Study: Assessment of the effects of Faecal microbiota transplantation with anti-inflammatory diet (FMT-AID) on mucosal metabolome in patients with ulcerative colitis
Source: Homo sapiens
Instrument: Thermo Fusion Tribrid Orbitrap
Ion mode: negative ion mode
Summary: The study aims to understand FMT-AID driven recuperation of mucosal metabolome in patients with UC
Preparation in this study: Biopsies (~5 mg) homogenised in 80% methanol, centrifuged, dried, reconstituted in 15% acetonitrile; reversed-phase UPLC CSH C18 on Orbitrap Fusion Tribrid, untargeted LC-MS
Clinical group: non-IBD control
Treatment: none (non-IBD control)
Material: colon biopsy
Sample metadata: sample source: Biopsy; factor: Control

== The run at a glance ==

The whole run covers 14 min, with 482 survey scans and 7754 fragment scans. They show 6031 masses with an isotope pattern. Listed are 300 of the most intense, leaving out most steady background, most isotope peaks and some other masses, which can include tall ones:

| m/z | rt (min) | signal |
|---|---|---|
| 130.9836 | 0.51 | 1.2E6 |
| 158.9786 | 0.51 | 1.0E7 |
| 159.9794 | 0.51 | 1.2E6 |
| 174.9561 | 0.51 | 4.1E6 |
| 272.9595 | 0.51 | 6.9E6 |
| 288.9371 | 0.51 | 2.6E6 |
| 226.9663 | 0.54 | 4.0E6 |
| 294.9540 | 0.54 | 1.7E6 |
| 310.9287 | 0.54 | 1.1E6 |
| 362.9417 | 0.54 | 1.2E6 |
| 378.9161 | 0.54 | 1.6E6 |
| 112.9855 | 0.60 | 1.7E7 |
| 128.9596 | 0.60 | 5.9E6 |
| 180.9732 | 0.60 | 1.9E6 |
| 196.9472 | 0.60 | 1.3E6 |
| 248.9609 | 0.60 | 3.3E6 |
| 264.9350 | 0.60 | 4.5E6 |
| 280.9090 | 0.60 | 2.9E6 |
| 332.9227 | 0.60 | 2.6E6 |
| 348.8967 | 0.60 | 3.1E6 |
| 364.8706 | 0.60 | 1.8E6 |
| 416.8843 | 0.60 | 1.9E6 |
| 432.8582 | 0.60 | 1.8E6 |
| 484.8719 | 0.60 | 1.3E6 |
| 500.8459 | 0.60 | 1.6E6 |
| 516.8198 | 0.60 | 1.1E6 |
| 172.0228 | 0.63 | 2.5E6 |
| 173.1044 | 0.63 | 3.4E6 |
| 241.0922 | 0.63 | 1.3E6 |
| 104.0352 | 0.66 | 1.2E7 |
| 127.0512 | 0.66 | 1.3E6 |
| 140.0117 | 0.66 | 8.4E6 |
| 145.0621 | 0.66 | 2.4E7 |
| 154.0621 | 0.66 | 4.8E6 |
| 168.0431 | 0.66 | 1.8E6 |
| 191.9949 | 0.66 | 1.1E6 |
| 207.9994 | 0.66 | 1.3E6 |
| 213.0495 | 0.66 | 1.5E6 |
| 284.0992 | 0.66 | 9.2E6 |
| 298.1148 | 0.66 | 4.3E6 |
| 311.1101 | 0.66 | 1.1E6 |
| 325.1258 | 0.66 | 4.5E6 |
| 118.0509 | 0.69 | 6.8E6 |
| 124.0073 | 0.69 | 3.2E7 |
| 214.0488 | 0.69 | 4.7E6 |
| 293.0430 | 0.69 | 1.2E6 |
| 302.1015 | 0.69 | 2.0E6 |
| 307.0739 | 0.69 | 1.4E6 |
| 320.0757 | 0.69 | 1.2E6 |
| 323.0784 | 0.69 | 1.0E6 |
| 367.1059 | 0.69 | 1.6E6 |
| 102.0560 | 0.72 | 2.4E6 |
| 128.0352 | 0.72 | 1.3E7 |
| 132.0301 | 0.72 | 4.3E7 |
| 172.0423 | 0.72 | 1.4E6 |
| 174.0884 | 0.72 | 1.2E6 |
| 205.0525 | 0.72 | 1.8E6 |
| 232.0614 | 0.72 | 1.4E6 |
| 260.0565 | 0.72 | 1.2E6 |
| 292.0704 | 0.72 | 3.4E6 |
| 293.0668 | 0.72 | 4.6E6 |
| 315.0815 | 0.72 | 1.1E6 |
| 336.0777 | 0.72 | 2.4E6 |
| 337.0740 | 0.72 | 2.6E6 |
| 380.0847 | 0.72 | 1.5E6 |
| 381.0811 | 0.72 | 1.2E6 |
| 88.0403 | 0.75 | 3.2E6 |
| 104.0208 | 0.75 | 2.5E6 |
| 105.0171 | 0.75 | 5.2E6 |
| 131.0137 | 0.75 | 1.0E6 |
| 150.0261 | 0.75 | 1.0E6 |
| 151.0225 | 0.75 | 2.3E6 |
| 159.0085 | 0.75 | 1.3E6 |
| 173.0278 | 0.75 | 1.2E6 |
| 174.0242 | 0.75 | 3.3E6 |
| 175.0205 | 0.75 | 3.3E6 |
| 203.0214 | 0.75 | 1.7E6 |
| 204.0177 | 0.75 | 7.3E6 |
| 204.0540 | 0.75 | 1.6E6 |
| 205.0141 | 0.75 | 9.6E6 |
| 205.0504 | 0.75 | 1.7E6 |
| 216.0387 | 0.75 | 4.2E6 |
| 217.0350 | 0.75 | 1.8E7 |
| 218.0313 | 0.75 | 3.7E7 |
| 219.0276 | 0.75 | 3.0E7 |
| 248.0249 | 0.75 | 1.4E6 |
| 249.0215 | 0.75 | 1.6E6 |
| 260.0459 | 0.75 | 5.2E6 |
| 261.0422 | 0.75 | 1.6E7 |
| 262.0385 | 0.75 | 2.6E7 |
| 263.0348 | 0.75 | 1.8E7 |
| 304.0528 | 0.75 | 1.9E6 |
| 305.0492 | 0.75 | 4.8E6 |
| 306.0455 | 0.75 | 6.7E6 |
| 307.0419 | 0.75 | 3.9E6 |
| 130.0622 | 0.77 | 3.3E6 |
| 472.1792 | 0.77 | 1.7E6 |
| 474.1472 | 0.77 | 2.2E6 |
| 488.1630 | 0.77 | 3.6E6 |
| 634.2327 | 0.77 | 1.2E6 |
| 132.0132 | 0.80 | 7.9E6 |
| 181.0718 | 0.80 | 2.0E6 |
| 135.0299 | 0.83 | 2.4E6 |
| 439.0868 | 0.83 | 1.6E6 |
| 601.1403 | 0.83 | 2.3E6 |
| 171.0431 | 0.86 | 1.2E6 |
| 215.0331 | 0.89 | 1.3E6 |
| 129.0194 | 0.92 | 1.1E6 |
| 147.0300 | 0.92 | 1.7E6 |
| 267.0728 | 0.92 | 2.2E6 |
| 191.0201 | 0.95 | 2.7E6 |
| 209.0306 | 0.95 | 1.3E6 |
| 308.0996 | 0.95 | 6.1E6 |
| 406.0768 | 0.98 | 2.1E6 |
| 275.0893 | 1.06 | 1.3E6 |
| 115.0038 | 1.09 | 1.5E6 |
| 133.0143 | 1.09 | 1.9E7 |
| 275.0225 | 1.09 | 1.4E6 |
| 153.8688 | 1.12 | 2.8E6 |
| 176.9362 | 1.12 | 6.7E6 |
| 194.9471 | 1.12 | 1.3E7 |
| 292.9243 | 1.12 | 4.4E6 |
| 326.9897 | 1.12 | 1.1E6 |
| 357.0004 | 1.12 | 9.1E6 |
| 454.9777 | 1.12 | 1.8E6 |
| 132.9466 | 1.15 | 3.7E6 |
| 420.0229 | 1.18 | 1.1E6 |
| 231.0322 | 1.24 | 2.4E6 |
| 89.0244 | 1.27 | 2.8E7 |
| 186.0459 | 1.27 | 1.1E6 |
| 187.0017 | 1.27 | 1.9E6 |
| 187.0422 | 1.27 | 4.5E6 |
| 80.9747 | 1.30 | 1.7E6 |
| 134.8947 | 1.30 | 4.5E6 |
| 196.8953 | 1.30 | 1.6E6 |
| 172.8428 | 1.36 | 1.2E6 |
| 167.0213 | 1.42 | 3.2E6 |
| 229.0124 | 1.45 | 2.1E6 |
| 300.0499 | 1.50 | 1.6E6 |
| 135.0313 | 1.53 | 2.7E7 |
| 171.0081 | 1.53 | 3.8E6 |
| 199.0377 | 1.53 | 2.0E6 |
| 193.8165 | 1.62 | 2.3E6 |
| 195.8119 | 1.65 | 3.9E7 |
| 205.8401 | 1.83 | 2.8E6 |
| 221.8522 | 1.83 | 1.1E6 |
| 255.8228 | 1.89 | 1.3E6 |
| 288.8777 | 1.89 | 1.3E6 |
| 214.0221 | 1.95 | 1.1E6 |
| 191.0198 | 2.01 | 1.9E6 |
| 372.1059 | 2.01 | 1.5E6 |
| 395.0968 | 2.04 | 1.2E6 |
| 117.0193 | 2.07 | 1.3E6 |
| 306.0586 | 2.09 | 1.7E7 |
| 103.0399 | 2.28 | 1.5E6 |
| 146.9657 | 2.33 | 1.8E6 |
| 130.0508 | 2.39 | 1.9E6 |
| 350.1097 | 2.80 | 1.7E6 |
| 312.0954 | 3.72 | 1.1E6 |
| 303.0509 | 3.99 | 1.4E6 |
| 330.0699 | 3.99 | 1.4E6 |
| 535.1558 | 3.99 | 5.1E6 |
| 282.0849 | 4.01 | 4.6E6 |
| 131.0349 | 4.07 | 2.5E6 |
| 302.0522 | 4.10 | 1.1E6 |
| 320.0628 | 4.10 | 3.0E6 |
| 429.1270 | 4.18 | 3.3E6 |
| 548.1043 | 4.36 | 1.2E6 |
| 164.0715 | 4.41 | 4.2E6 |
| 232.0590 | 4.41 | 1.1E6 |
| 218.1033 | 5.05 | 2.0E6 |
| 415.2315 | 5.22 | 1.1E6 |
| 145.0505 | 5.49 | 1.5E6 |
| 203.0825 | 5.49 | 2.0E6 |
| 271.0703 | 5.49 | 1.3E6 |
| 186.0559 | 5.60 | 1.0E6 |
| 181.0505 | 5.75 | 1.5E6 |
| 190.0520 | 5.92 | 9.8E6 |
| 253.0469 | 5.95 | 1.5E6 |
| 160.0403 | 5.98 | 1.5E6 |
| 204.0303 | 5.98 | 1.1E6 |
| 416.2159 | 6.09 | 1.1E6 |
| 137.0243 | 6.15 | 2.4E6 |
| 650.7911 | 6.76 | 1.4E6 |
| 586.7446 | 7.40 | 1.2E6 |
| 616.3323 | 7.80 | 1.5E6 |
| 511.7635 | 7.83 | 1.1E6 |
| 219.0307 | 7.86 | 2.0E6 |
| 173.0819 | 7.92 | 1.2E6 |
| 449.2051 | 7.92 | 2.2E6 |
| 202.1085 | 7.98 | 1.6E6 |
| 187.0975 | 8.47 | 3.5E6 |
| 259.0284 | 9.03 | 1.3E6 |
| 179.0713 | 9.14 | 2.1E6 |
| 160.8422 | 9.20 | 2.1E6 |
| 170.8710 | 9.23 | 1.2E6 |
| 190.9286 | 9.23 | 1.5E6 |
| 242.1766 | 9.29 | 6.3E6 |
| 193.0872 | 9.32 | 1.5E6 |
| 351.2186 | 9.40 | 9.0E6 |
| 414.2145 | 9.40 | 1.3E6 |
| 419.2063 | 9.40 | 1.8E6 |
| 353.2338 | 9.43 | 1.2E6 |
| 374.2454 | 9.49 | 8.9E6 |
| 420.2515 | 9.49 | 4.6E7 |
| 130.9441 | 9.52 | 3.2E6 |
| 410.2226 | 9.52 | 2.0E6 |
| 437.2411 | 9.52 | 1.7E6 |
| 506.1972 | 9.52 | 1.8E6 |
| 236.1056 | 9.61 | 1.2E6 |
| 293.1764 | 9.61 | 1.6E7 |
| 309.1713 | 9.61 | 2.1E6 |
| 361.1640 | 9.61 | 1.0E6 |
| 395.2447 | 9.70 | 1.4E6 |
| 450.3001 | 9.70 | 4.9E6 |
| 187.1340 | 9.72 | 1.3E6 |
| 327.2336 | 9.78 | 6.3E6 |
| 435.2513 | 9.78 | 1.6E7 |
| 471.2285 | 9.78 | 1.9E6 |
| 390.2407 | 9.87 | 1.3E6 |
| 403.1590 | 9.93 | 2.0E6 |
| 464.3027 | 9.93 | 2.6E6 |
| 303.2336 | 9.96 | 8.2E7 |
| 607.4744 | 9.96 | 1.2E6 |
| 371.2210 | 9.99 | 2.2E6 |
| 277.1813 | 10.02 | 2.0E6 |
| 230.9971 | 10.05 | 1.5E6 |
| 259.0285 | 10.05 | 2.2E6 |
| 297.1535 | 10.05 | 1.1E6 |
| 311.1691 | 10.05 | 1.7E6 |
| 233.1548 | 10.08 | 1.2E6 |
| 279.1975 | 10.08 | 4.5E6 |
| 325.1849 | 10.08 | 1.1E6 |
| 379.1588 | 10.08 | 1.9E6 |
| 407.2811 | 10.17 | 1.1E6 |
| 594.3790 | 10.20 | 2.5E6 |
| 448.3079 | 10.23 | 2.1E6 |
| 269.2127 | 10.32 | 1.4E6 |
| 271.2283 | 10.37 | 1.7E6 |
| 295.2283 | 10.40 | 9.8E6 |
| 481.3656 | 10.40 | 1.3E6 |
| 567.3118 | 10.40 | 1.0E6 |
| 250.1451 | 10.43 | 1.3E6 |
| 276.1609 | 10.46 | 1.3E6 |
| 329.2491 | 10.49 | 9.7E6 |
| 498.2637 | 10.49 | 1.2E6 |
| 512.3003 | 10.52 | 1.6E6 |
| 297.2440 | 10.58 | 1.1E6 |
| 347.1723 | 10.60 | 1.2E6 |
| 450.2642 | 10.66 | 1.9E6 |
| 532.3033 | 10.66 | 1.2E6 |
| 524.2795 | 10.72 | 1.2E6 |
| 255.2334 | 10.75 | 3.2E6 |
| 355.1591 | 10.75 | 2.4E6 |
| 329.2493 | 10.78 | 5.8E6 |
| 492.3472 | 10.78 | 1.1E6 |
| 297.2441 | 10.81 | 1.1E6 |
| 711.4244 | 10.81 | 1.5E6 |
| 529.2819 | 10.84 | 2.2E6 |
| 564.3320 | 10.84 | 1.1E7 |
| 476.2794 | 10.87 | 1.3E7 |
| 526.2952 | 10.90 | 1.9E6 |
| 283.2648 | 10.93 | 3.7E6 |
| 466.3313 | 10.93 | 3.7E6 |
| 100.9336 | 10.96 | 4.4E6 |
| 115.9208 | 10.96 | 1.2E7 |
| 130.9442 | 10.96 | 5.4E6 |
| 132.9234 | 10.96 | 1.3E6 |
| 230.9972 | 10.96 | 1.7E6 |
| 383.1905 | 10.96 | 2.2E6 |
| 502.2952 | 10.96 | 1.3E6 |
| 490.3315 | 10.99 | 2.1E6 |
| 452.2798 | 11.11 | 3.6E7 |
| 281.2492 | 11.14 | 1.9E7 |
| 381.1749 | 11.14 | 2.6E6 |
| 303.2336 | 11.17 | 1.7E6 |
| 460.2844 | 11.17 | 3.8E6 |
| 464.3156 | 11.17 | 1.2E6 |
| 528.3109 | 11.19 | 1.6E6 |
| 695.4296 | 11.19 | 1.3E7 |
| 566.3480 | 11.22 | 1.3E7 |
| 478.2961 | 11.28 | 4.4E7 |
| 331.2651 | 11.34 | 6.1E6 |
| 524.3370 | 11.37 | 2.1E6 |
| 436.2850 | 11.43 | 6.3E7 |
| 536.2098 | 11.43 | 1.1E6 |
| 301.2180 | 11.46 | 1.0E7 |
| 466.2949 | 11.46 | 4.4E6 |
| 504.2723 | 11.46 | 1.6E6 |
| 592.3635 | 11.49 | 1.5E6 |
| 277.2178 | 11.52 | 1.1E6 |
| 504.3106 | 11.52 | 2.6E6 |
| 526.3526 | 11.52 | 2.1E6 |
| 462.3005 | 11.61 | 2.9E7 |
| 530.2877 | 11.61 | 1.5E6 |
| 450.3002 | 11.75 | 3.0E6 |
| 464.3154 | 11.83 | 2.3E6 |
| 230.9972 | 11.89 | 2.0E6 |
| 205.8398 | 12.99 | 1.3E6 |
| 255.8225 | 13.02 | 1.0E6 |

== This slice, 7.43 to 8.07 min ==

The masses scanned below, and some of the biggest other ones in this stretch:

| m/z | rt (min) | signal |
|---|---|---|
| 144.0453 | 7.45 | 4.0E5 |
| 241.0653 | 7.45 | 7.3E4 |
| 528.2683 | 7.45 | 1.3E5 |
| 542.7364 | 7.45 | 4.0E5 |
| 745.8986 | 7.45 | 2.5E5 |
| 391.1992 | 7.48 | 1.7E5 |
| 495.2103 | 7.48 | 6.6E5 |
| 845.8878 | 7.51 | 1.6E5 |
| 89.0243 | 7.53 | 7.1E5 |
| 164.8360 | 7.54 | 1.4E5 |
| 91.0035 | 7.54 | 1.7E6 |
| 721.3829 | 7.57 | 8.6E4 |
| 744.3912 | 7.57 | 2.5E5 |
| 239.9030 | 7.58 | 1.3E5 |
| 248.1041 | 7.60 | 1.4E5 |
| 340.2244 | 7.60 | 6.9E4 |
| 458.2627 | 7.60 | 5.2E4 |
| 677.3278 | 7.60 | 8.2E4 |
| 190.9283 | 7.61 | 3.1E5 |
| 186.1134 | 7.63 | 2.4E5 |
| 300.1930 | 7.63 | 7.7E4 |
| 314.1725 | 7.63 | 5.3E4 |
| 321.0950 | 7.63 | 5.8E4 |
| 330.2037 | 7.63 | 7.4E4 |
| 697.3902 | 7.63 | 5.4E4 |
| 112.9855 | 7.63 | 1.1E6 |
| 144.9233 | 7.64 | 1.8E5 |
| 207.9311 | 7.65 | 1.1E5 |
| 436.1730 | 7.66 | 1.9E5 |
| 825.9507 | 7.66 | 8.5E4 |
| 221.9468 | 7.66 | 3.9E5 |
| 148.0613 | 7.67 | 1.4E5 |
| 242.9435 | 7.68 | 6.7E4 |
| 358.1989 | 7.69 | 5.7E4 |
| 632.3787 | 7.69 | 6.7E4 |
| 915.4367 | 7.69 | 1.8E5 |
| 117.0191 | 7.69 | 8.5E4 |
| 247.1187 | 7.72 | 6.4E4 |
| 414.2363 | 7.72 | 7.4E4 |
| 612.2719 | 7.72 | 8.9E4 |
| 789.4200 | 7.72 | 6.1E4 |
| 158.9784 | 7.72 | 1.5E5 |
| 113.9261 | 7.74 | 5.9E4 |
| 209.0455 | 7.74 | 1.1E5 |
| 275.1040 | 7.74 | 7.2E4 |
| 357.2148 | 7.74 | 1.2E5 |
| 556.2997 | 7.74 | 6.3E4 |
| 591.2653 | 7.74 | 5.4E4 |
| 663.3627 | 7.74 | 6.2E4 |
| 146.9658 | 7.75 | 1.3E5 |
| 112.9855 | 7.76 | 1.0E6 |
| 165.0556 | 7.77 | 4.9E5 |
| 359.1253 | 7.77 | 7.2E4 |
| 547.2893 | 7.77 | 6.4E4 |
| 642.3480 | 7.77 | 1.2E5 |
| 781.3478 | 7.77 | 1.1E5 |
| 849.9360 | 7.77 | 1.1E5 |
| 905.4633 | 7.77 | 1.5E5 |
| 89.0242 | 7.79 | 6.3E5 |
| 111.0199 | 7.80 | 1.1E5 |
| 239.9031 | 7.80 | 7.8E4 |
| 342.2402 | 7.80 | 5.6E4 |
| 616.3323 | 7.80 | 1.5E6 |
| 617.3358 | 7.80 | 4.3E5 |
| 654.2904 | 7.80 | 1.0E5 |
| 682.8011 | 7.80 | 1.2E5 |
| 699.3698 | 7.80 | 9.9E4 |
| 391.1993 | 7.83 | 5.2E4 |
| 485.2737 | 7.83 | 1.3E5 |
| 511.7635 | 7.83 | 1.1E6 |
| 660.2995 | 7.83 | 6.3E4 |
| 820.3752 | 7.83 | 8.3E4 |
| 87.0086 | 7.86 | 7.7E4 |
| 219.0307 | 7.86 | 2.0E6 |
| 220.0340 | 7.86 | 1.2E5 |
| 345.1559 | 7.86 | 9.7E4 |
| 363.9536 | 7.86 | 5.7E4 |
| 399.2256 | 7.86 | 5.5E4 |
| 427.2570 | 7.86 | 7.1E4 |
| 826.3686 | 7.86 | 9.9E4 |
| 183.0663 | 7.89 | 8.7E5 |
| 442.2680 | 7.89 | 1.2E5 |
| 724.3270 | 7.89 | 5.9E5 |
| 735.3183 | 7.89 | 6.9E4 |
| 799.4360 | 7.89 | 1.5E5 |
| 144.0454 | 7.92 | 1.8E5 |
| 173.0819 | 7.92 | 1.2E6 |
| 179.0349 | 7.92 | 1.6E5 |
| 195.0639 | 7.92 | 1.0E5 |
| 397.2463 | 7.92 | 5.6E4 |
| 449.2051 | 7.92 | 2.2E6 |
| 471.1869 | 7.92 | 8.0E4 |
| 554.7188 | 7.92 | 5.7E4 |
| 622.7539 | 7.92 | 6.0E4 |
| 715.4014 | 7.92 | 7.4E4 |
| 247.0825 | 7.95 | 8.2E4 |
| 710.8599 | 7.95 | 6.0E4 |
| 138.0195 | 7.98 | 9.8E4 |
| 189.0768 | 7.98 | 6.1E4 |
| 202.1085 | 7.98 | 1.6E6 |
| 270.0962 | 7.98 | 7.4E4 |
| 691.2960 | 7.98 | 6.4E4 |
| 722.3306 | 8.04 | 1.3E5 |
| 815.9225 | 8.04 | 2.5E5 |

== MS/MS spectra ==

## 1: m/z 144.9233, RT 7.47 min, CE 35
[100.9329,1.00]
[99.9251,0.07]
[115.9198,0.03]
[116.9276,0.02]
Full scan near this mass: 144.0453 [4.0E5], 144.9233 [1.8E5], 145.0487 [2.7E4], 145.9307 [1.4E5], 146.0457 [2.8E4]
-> Likely inorganic or metal-containing ion. Estimated probability 0.80.

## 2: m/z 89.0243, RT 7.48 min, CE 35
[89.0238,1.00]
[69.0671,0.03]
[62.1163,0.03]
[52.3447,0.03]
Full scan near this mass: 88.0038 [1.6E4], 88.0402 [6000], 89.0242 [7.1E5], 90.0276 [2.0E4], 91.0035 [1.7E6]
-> Ion formula C3H5O3-; adduct and structure open. A better scan would help confirm this.

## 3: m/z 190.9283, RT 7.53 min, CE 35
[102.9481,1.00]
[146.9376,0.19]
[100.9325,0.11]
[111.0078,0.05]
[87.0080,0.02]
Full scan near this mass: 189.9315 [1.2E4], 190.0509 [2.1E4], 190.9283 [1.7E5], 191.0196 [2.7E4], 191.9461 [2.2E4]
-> Likely inorganic or metal-containing ion. Estimated probability 0.80.

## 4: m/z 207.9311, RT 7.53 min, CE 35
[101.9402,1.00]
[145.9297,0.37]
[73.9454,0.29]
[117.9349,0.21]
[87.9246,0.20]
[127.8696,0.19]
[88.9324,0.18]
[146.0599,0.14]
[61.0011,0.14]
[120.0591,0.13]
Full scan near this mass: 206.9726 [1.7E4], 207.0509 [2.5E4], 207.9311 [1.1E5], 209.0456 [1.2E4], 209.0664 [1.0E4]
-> Likely inorganic or metal-containing ion. Estimated probability 0.80.

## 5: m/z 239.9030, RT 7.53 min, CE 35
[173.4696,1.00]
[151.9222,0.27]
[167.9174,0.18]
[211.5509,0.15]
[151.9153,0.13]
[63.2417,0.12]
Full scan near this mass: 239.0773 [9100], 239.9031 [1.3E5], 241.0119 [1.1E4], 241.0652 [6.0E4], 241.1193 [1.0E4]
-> Reads as iron adduct ion (FeC3H4O7S-). A better scan would help confirm this. Estimated probability 0.78.

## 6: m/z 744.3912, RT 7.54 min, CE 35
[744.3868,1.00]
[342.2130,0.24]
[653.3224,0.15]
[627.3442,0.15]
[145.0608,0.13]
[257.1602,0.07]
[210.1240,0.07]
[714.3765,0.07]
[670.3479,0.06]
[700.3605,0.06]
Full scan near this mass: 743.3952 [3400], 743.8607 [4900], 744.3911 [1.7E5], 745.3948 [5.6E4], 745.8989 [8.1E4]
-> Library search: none. No confident formula. Losses from the precursor: CH2O to 714.3765, C3H9NO2 to 653.3224.

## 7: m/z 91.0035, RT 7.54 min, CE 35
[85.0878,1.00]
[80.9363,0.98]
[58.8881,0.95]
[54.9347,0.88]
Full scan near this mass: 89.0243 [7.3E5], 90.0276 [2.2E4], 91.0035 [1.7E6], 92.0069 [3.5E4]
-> Likely inorganic or metal-containing ion. Estimated probability 0.65.

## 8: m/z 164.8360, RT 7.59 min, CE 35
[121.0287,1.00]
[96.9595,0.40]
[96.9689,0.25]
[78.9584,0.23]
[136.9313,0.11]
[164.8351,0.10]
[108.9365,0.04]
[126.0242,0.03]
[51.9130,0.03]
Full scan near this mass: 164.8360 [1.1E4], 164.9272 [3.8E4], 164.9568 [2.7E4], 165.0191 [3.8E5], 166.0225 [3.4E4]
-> Likely inorganic or metal-containing ion. Estimated probability 0.80. The spectrum may be mixed.

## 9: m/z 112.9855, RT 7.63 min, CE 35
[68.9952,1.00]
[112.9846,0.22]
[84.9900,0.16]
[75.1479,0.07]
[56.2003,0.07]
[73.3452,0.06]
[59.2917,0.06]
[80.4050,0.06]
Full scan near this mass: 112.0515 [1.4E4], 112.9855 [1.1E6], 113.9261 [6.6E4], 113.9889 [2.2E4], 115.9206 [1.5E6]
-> Likely Trifluoroacetic acid, O=C(O)C(F)(F)F (C2HF3O2, [M-H]-). Estimated probability 0.81.
Candidates for C2HF3O2 [M-H]-, with the chance of each: Trifluoroacetic acid, O=C(O)C(F)(F)F: 0.81; none of these: 0.19
Peak formulas, by exact mass: m/z 112.9846 C2F3O2- precursor; m/z 84.9900 CF3O- loss of CO; m/z 68.9952 CF3- loss of CO2

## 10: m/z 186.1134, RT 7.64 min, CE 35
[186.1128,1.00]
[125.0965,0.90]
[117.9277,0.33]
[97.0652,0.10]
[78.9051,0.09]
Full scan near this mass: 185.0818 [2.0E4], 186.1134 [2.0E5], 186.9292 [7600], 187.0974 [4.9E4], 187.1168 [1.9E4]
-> C9H16NO3-; most likely C9H17NO3 as [M-H]-. No structure assigned. Estimated probability 0.75.
Peak formulas, by exact mass: m/z 186.1128 C9H16NO3- precursor; m/z 125.0965 C8H13O- loss of CH3NO2; m/z 97.0652 C6H9O- loss of C3H7NO2

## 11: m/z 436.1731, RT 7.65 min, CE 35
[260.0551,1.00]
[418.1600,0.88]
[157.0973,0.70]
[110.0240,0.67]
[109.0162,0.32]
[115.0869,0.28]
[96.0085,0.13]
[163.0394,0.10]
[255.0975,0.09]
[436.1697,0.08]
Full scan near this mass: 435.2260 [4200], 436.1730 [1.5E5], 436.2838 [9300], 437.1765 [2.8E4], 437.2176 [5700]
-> C20H26N3O8-; most likely C20H27N3O8 as [M-H]-. No structure assigned. Estimated probability 1.00. Likely class: Polypeptides.
Candidates for C20H27N3O8 [M-H]-, with the chance of each: CC(=O)NC(C(=O)NC(CC(=O)O)C(=O)NC(Cc1ccc(O)cc1)C(=O)O)C(C)C (in silico): 0.22; none of these: 0.78
Peak formulas, by exact mass: m/z 436.1697 C20H26N3O8- precursor; m/z 418.1600 C20H24N3O7- loss of H2O; m/z 260.0551 C13H10NO5- loss of C7H16N2O3; m/z 255.0975 C11H15N2O5- loss of C9H11NO3; m/z 163.0394 C9H7O3-; m/z 157.0973 C7H13N2O2-; m/z 115.0869 C5H11N2O-; m/z 110.0240 C5H4NO2-; m/z 109.0162 C5H3NO2-•; m/z 96.0085 C4H2NO2-

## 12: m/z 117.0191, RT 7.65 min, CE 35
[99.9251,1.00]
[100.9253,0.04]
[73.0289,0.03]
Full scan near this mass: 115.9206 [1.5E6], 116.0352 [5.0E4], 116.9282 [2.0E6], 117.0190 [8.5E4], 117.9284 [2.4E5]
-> Ion formula C4H5O4-; adduct and structure open. The spectrum may be mixed.

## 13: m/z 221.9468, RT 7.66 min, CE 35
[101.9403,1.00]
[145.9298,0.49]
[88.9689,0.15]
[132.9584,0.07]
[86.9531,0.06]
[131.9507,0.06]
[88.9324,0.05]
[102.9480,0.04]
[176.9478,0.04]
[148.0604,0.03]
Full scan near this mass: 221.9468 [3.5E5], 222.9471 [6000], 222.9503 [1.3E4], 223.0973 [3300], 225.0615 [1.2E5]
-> Likely inorganic or metal-containing ion. Estimated probability 0.80.

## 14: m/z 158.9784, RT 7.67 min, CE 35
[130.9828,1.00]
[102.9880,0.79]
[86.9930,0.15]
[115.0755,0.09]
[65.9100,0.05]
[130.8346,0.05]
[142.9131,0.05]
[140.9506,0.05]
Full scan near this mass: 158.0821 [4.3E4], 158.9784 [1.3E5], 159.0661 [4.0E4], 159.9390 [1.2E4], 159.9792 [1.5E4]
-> Reads as magnesium adduct ion (MgC3H3O6-). Estimated probability 0.86.

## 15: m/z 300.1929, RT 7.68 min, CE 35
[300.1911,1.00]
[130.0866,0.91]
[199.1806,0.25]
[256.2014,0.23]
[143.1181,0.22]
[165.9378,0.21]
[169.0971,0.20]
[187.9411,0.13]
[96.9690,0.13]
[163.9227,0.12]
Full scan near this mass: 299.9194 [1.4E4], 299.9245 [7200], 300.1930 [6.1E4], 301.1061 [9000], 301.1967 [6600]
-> C14H26N3O4-; most likely C14H27N3O4 as [M-H]-. No structure assigned. A better scan would help confirm this. Estimated probability 0.89.
Candidates for C14H27N3O4 [M-H]-, with the chance of each: Gly-Leu-Leu, CC(C)CC(NC(=O)C(CC(C)C)NC(=O)CN)C(=O)O: 0.12; CC(C)CC(N)C(=O)NCC(=O)NC(CC(C)C)C(=O)O: 0.07; Gly-Ile-Ile, CCC(C)C(NC(=O)C(NC(=O)CN)C(C)CC)C(=O)O: 0.06; Gly-Leu-Ile, CCC(C)C(NC(=O)C(CC(C)C)NC(=O)CN)C(=O)O: 0.06; Gly-Ile-Leu, CCC(C)C(NC(=O)CN)C(=O)NC(CC(C)C)C(=O)O: 0.06; none of these: 0.63
Peak formulas, by exact mass: m/z 300.1911 C14H26N3O4- precursor; m/z 256.2014 C13H26N3O2- loss of CO2; m/z 199.1806 C11H23N2O- loss of C3H3NO3; m/z 169.0971 C8H13N2O2- loss of C6H13NO2; m/z 143.1181 C7H15N2O- loss of C7H11NO3; m/z 130.0866 C6H12NO2- loss of C8H14N2O2

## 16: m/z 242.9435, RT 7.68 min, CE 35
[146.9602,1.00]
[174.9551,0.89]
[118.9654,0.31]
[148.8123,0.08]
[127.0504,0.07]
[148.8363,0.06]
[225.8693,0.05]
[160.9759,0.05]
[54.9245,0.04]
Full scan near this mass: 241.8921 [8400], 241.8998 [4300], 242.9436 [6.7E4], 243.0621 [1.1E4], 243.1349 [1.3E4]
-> Likely inorganic or metal-containing ion. A better scan would help confirm this. Estimated probability 0.78.

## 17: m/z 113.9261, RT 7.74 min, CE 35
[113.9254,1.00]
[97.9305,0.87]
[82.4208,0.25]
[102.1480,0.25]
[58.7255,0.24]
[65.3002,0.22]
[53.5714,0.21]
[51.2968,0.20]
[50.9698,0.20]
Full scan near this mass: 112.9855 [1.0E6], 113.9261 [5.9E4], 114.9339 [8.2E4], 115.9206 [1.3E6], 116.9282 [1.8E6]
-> Likely inorganic or metal-containing ion. A better scan would help confirm this. Estimated probability 0.74.

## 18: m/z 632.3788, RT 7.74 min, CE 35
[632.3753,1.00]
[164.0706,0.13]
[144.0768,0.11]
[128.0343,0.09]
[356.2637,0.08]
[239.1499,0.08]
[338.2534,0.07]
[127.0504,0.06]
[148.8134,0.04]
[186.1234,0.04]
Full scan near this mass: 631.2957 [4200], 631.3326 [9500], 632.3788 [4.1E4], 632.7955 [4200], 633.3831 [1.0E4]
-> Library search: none. No confident formula.

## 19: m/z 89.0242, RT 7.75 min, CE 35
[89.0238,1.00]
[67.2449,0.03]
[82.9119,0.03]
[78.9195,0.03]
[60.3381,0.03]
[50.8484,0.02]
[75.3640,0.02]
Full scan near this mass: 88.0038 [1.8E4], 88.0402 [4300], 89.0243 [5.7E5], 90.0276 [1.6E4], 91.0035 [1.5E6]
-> Ion formula C3H5O3-; adduct and structure open. A better scan would help confirm this.

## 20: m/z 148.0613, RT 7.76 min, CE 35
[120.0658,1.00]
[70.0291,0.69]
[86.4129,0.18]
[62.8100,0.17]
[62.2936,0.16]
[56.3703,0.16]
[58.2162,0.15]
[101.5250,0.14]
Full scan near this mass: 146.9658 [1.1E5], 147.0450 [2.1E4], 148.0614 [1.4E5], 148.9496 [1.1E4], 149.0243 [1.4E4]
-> Tentative composition C5H10NO4-. Estimated probability 0.64.
Candidates for C5H11NO4 [M-H]-, with the chance of each: N-[1,3-dihydroxy-2-(hydroxymethyl)propan-2-yl]formamide, O=CNC(CO)(CO)CO: 0.19; N-(2,3,4-trihydroxybutyl)formamide, O=CNCC(O)C(O)CO: 0.04; none of these: 0.77
Peak formulas, by exact mass: m/z 120.0658 C4H10NO3- loss of CO; m/z 70.0291 C3H4NO- loss of C2H6O3

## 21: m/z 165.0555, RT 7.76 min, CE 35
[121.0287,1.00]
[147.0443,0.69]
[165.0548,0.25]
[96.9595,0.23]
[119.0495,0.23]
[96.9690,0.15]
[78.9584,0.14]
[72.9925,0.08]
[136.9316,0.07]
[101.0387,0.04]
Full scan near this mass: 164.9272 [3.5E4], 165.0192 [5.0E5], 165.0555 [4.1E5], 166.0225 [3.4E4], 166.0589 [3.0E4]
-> Ion formula C9H9O3-; adduct and structure open. Estimated probability 1.00. Likely class: Phenylpropanoic acids.
Peak formulas, by exact mass: m/z 165.0548 C9H9O3- precursor; m/z 147.0443 C9H7O2- loss of H2O; m/z 121.0287 C7H5O2- loss of C2H4O; m/z 119.0495 C8H7O- loss of CH2O2; m/z 72.9925 C2HO3- loss of C7H8

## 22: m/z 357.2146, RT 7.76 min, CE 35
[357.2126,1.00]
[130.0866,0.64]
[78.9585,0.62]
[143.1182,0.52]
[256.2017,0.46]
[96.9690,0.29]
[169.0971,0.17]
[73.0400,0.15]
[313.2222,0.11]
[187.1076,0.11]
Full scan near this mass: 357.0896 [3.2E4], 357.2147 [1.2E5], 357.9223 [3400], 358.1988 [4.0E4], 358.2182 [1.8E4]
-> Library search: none. No confident formula. Losses from the precursor: CO2 to 313.2222.

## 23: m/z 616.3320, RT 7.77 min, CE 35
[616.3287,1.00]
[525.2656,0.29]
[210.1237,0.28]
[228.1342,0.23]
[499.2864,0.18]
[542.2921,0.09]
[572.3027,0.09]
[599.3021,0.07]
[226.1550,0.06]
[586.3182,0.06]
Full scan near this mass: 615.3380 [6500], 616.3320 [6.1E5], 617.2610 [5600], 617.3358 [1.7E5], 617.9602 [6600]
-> Ion formula C26H46N7O10-; adduct and structure open. Estimated probability 0.99.
Peak formulas, by exact mass: m/z 616.3287 C26H46N7O10- precursor; m/z 599.3021 C26H43N6O10- loss of NH3; m/z 586.3182 C25H44N7O9- loss of CH2O; m/z 572.3027 C24H42N7O9- loss of C2H4O; m/z 542.2921 C23H40N7O8- loss of C3H6O2; m/z 525.2656 C23H37N6O8- loss of C3H9NO2; m/z 499.2864 C22H39N6O7- loss of C4H7NO3; m/z 228.1342 C10H18N3O3-; m/z 226.1550 C11H20N3O2-; m/z 210.1237 C10H16N3O2-

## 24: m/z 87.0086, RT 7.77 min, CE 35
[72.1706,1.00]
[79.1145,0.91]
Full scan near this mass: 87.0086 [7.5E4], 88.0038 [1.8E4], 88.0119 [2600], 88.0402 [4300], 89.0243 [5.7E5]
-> Tentative composition C3H3O3-. A better scan would help confirm this. Much of the strong signal is not assigned to this ion.

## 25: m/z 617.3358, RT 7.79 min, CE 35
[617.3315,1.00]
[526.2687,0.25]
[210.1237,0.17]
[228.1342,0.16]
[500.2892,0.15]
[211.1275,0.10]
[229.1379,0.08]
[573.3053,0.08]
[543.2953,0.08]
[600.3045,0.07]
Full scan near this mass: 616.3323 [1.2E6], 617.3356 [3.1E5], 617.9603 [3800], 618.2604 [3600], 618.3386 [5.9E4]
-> Ion formula C26H46N7O10-; adduct and structure open. The selected precursor is its M+1 isotope peak. Estimated probability 0.97.

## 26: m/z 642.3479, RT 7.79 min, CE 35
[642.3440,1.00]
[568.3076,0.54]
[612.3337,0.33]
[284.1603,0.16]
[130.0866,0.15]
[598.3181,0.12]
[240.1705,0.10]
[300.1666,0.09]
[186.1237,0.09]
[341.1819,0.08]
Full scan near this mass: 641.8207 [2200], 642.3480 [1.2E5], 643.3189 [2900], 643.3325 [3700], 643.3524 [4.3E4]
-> Tentative composition C28H48N7O10-. Estimated probability 0.59.
Peak formulas, by exact mass: m/z 642.3440 C28H48N7O10- precursor; m/z 612.3337 C27H46N7O9- loss of CH2O; m/z 598.3181 C26H44N7O9- loss of C2H4O; m/z 568.3076 C25H42N7O8- loss of C3H6O2; m/z 341.1819 C15H25N4O5-; m/z 300.1666 C12H22N5O4-; m/z 240.1705 C12H22N3O2-; m/z 186.1237 C8H16N3O2-; m/z 130.0866 C6H12NO2-

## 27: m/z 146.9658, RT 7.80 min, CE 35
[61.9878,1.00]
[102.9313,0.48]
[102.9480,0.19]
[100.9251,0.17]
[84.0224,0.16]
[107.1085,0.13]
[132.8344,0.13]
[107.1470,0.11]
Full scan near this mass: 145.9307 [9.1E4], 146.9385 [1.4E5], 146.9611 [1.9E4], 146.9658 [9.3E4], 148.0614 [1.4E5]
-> Likely inorganic or metal-containing ion. A better scan would help confirm this. Estimated probability 0.78. The spectrum may be mixed.

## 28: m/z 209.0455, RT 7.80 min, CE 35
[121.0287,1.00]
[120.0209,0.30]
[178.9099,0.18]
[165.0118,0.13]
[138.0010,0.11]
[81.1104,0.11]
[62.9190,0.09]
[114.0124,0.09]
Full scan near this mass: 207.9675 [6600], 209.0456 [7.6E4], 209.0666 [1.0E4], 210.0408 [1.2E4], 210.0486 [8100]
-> Tentative composition C10H9O5-. A better scan would help confirm this. Estimated probability 0.89.
Peak formulas, by exact mass: m/z 121.0287 C7H5O2- loss of C3H4O3; m/z 120.0209 C7H4O2-•

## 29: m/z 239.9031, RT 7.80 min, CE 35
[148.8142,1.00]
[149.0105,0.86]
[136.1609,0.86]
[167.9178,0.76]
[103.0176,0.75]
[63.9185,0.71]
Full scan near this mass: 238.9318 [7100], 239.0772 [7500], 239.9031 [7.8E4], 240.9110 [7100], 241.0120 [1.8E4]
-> Tentative composition C6HCl3NO3-. A better scan would help confirm this. Much of the strong signal is not assigned to this ion.

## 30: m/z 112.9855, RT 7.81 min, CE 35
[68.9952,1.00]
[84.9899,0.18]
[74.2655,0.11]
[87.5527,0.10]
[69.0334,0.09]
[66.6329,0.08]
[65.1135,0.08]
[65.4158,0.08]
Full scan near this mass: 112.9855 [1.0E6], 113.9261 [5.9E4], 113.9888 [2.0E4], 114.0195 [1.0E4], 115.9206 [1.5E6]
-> Likely Trifluoroacetic acid, O=C(O)C(F)(F)F (C2HF3O2, [M-H]-). Estimated probability 0.81. Likely class: Carboxylic acids and derivatives.
Candidates for C2HF3O2 [M-H]-, with the chance of each: Trifluoroacetic acid, O=C(O)C(F)(F)F: 0.81; none of these: 0.19
Peak formulas, by exact mass: m/z 84.9899 CF3O- loss of CO; m/z 68.9952 CF3- loss of CO2

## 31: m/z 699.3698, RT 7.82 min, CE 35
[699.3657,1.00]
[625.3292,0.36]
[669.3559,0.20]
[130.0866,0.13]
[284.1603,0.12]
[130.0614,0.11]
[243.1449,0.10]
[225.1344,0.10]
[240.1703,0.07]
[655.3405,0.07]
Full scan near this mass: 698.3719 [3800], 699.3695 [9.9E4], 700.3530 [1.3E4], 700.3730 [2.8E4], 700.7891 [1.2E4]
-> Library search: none. No confident formula. Losses from the precursor: CH2O to 669.3559.

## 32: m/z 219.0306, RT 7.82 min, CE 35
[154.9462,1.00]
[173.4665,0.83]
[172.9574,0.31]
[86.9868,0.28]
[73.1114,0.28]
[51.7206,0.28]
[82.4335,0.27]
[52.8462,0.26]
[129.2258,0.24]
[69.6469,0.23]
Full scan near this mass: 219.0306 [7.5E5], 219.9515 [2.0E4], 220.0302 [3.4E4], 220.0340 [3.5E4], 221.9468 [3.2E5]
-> Likely inorganic or metal-containing ion. A better scan would help confirm this. Estimated probability 0.78.

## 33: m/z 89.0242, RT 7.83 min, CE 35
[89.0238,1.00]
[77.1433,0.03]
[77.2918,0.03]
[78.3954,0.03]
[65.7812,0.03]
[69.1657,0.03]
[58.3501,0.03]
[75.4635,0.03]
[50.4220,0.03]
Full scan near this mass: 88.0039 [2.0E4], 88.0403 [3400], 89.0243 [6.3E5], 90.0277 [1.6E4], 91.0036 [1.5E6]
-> Tentative composition C3H5O3-. A better scan would help confirm this.

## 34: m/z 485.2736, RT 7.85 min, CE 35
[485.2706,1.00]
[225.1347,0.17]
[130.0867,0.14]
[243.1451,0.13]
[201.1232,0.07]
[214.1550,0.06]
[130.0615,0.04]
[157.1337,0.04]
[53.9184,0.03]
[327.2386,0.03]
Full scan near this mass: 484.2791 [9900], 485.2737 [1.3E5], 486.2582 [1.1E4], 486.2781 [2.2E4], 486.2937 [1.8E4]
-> Tentative composition C21H37N6O7-. Estimated probability 0.57.
Candidates for C21H38N6O7 [M-H]-, with the chance of each: CCC(C)C(N)C(=O)NC(CC(N)=O)C(=O)NC(CCC(N)=O)C(=O)NC(C(=O)O)C(C)CC: 0.08; CCC(C)C(NC(=O)C(C)NC(=O)CNC(=O)C(NC(=O)C(C)N)C(C)C)C(=O)NCC(=O)O: 0.06; none of these: 0.86
Peak formulas, by exact mass: m/z 485.2706 C21H37N6O7- precursor; m/z 327.2386 C16H31N4O3- loss of C5H6N2O4; m/z 243.1451 C10H19N4O3-; m/z 225.1347 C10H17N4O2-; m/z 214.1550 C10H20N3O2-; m/z 201.1232 C9H17N2O3-; m/z 157.1337 C8H17N2O-; m/z 130.0867 C6H12NO2-; m/z 130.0615 C4H8N3O2-

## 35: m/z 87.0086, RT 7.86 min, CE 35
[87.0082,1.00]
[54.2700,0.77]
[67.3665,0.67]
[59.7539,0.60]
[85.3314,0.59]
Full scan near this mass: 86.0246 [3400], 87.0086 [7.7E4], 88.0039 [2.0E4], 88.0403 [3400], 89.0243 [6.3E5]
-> Tentative composition C3H3O3-. A better scan would help confirm this. Much of the strong signal is not assigned to this ion.

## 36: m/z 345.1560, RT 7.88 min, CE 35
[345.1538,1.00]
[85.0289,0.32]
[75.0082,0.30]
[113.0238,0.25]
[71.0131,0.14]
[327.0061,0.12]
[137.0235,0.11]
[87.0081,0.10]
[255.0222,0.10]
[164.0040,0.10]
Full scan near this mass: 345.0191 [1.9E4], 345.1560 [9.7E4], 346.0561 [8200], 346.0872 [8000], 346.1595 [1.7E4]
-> C16H25O8-; most likely C16H26O8 as [M-H]-. No structure assigned. Estimated probability 0.93.
Peak formulas, by exact mass: m/z 345.1538 C16H25O8- precursor; m/z 137.0235 C7H5O3-; m/z 113.0238 C5H5O3-; m/z 87.0081 C3H3O3-; m/z 85.0289 C4H5O2-; m/z 75.0082 C2H3O3-; m/z 71.0131 C3H3O2-

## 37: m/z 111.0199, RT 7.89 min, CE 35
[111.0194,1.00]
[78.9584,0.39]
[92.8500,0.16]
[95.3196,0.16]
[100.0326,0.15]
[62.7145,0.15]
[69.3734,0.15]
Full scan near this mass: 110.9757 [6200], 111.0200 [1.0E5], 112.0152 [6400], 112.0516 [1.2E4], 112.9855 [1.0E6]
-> Tentative composition C4H3N2O2-. A better scan would help confirm this. Much of the strong signal is not assigned to this ion.

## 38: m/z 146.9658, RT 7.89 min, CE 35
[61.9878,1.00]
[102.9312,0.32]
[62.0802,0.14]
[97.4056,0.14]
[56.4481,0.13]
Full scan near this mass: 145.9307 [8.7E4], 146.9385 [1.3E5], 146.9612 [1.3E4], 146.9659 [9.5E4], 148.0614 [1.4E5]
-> Likely inorganic or metal-containing ion. A better scan would help confirm this. Estimated probability 0.78. The spectrum may be mixed.

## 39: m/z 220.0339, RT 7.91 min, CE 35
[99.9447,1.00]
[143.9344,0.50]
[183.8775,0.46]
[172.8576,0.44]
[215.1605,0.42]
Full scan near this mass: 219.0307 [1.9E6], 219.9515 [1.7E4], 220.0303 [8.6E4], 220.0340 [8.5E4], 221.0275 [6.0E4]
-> Likely inorganic or metal-containing ion. Estimated probability 0.65. The spectrum may be mixed.

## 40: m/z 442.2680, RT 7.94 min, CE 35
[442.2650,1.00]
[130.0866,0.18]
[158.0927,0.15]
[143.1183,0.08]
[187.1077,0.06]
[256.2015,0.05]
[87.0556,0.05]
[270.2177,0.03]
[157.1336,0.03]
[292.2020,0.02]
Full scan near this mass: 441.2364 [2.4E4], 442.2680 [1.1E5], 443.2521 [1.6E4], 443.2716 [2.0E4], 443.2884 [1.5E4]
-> Tentative composition C20H36N5O6-. Estimated probability 0.70.
Candidates for C20H37N5O6 [M-H]-, with the chance of each: CCC(C)C(NC(=O)C(C)NC(=O)C(C)N)C(=O)NCC(=O)NC(CC(C)C)C(=O)O (in silico): 0.09; CC(C)CC(NC(=O)C(CC(C)C)NC(=O)C(C)NC(=O)C(C)NC(=O)CN)C(=O)O: 0.03; none of these: 0.88
Peak formulas, by exact mass: m/z 442.2650 C20H36N5O6- precursor; m/z 292.2020 C16H26N3O2- loss of C4H10N2O4; m/z 270.2177 C14H28N3O2- loss of C6H8N2O4; m/z 256.2015 C13H26N3O2- loss of C7H10N2O4; m/z 187.1077 C8H15N2O3-; m/z 158.0927 C6H12N3O2-; m/z 157.1336 C8H17N2O-; m/z 143.1183 C7H15N2O-; m/z 130.0866 C6H12NO2-; m/z 87.0556 C3H7N2O-

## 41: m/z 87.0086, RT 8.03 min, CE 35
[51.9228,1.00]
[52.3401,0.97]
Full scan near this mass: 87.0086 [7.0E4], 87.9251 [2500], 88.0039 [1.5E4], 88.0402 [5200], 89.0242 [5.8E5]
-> Ion formula C3H3O3-; adduct and structure open. May be an in-source fragment. Much of the strong signal is not assigned to this ion.

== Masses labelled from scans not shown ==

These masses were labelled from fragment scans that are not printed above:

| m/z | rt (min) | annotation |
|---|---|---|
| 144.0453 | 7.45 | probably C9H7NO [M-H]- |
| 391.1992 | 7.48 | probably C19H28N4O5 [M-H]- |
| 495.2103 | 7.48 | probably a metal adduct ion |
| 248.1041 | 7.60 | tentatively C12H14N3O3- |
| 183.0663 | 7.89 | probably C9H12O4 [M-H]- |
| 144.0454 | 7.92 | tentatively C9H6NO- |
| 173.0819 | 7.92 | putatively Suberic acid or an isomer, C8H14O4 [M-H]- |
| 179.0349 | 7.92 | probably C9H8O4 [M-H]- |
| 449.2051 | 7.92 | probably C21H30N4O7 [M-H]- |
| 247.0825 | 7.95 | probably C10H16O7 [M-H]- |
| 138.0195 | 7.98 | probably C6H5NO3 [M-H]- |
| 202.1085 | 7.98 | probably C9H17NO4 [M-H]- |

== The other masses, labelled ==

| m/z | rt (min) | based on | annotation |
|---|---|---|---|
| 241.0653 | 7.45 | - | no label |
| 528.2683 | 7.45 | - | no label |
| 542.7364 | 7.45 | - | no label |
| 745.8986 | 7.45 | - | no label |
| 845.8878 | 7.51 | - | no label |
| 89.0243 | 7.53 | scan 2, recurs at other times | probably C3H5O3- (perhaps background, or a peak's tail) |
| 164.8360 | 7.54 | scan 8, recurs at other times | probably an inorganic or metal-containing ion (perhaps background, or a peak's tail) |
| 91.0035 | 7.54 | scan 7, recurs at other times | probably an inorganic or metal-containing ion (perhaps background, or a peak's tail) |
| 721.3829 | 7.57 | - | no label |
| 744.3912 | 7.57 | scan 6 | no label |
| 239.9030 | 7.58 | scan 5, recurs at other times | probably an iron adduct ion (perhaps background, or a peak's tail) |
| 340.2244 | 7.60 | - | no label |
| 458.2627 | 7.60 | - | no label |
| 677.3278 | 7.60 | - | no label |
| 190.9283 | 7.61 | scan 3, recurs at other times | probably an inorganic or metal-containing ion (perhaps background, or a peak's tail) |
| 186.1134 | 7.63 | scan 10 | probably C9H17NO3 [M-H]- |
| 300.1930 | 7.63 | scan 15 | probably C14H27N3O4 [M-H]- |
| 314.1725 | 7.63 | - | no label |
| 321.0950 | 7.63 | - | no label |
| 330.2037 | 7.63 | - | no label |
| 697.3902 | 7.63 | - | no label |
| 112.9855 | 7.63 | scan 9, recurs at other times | likely Trifluoroacetic acid, C2HF3O2 [M-H]-, usually a lab contaminant (perhaps background, or a peak's tail) |
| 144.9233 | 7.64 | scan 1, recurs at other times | probably an inorganic or metal-containing ion (perhaps background, or a peak's tail) |
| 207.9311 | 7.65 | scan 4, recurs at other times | probably an inorganic or metal-containing ion (perhaps background, or a peak's tail) |
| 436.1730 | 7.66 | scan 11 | probably C20H27N3O8 [M-H]- |
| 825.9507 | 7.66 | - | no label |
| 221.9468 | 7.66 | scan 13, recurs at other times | probably an inorganic or metal-containing ion (perhaps background, or a peak's tail) |
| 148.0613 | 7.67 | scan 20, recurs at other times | tentatively C5H10NO4- (perhaps background, or a peak's tail) |
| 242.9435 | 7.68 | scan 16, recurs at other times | probably an inorganic or metal-containing ion (perhaps background, or a peak's tail) |
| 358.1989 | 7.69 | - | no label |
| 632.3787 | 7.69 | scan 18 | no label |
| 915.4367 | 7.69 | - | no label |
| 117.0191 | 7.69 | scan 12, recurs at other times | probably C4H5O4- (the spectrum may be mixed) (perhaps background, or a peak's tail) |
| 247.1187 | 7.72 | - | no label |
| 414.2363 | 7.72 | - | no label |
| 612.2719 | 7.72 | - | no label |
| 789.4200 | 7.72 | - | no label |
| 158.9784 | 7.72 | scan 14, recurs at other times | probably a magnesium adduct ion (perhaps background, or a peak's tail) |
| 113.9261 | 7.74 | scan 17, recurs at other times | probably an inorganic or metal-containing ion (perhaps background, or a peak's tail) |
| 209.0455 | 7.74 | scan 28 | tentatively C10H9O5- |
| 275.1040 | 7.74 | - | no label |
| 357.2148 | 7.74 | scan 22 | no label |
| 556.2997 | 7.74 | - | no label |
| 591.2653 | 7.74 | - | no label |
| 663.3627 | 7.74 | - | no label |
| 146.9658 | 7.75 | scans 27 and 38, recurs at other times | probably an inorganic or metal-containing ion (perhaps background, or a peak's tail) |
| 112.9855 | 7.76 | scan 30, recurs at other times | likely Trifluoroacetic acid, C2HF3O2 [M-H]-, usually a lab contaminant (perhaps background, or a peak's tail) |
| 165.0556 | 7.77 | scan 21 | C9H9O3- |
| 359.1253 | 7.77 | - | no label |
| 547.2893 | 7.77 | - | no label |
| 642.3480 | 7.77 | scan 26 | tentatively C28H48N7O10- |
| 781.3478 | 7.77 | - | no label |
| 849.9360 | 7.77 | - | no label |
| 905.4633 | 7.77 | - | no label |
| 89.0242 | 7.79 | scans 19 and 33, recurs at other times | probably C3H5O3- (perhaps background, or a peak's tail) |
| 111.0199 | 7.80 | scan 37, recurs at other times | tentatively C4H3N2O2- (the spectrum may be mixed) (perhaps background, or a peak's tail) |
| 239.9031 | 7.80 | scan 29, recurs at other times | tentatively C6HCl3NO3- (the spectrum may be mixed) (perhaps background, or a peak's tail) |
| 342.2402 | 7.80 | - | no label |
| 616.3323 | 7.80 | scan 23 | C26H46N7O10- |
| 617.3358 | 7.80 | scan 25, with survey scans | probably an isotope peak of 616.3323 |
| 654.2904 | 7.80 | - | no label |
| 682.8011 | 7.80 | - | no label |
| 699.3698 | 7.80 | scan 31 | no label |
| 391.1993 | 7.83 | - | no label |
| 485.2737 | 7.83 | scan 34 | tentatively C21H37N6O7- |
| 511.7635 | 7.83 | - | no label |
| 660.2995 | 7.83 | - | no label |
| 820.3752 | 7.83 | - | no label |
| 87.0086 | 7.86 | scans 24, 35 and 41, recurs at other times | tentatively C3H3O3- (the spectrum may be mixed) (perhaps background, or a peak's tail) |
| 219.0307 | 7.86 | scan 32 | probably an inorganic or metal-containing ion |
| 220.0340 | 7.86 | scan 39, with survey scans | probably an isotope peak of 219.0307 |
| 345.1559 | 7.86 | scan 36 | probably C16H26O8 [M-H]- |
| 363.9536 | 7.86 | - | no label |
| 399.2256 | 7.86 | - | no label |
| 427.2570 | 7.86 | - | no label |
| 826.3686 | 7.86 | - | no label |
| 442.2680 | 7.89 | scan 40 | tentatively C20H36N5O6- |
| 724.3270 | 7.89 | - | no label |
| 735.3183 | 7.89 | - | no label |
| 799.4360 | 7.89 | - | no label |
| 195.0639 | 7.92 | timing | probably [M+Na-2H]- of the molecule that gives 173.0819 (putatively Suberic acid or an isomer) |
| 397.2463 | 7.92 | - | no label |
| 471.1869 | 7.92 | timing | probably [M+Na-2H]- of the molecule that gives 449.2051 (C21H30N4O7) |
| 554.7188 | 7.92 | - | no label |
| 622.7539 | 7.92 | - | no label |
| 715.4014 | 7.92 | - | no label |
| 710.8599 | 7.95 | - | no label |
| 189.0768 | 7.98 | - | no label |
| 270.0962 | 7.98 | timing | probably [M-H+HCOONa]- of the molecule that gives 202.1085 (C9H17NO4) |
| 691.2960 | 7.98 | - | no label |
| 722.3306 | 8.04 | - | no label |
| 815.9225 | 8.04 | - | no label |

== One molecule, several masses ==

- At 7.92 min, 2 masses probably come from one molecule, putatively Suberic acid or an isomer (C8H14O4): 173.0819 [M-H]- and 195.0639 [M+Na-2H]-.
- At 7.92 min, 2 masses probably come from one molecule, C21H30N4O7: 449.2051 [M-H]- and 471.1869 [M+Na-2H]-.
- At 7.98 min, 2 masses probably come from one molecule, C9H17NO4: 202.1085 [M-H]- and 270.0962 [M-H+HCOONa]-.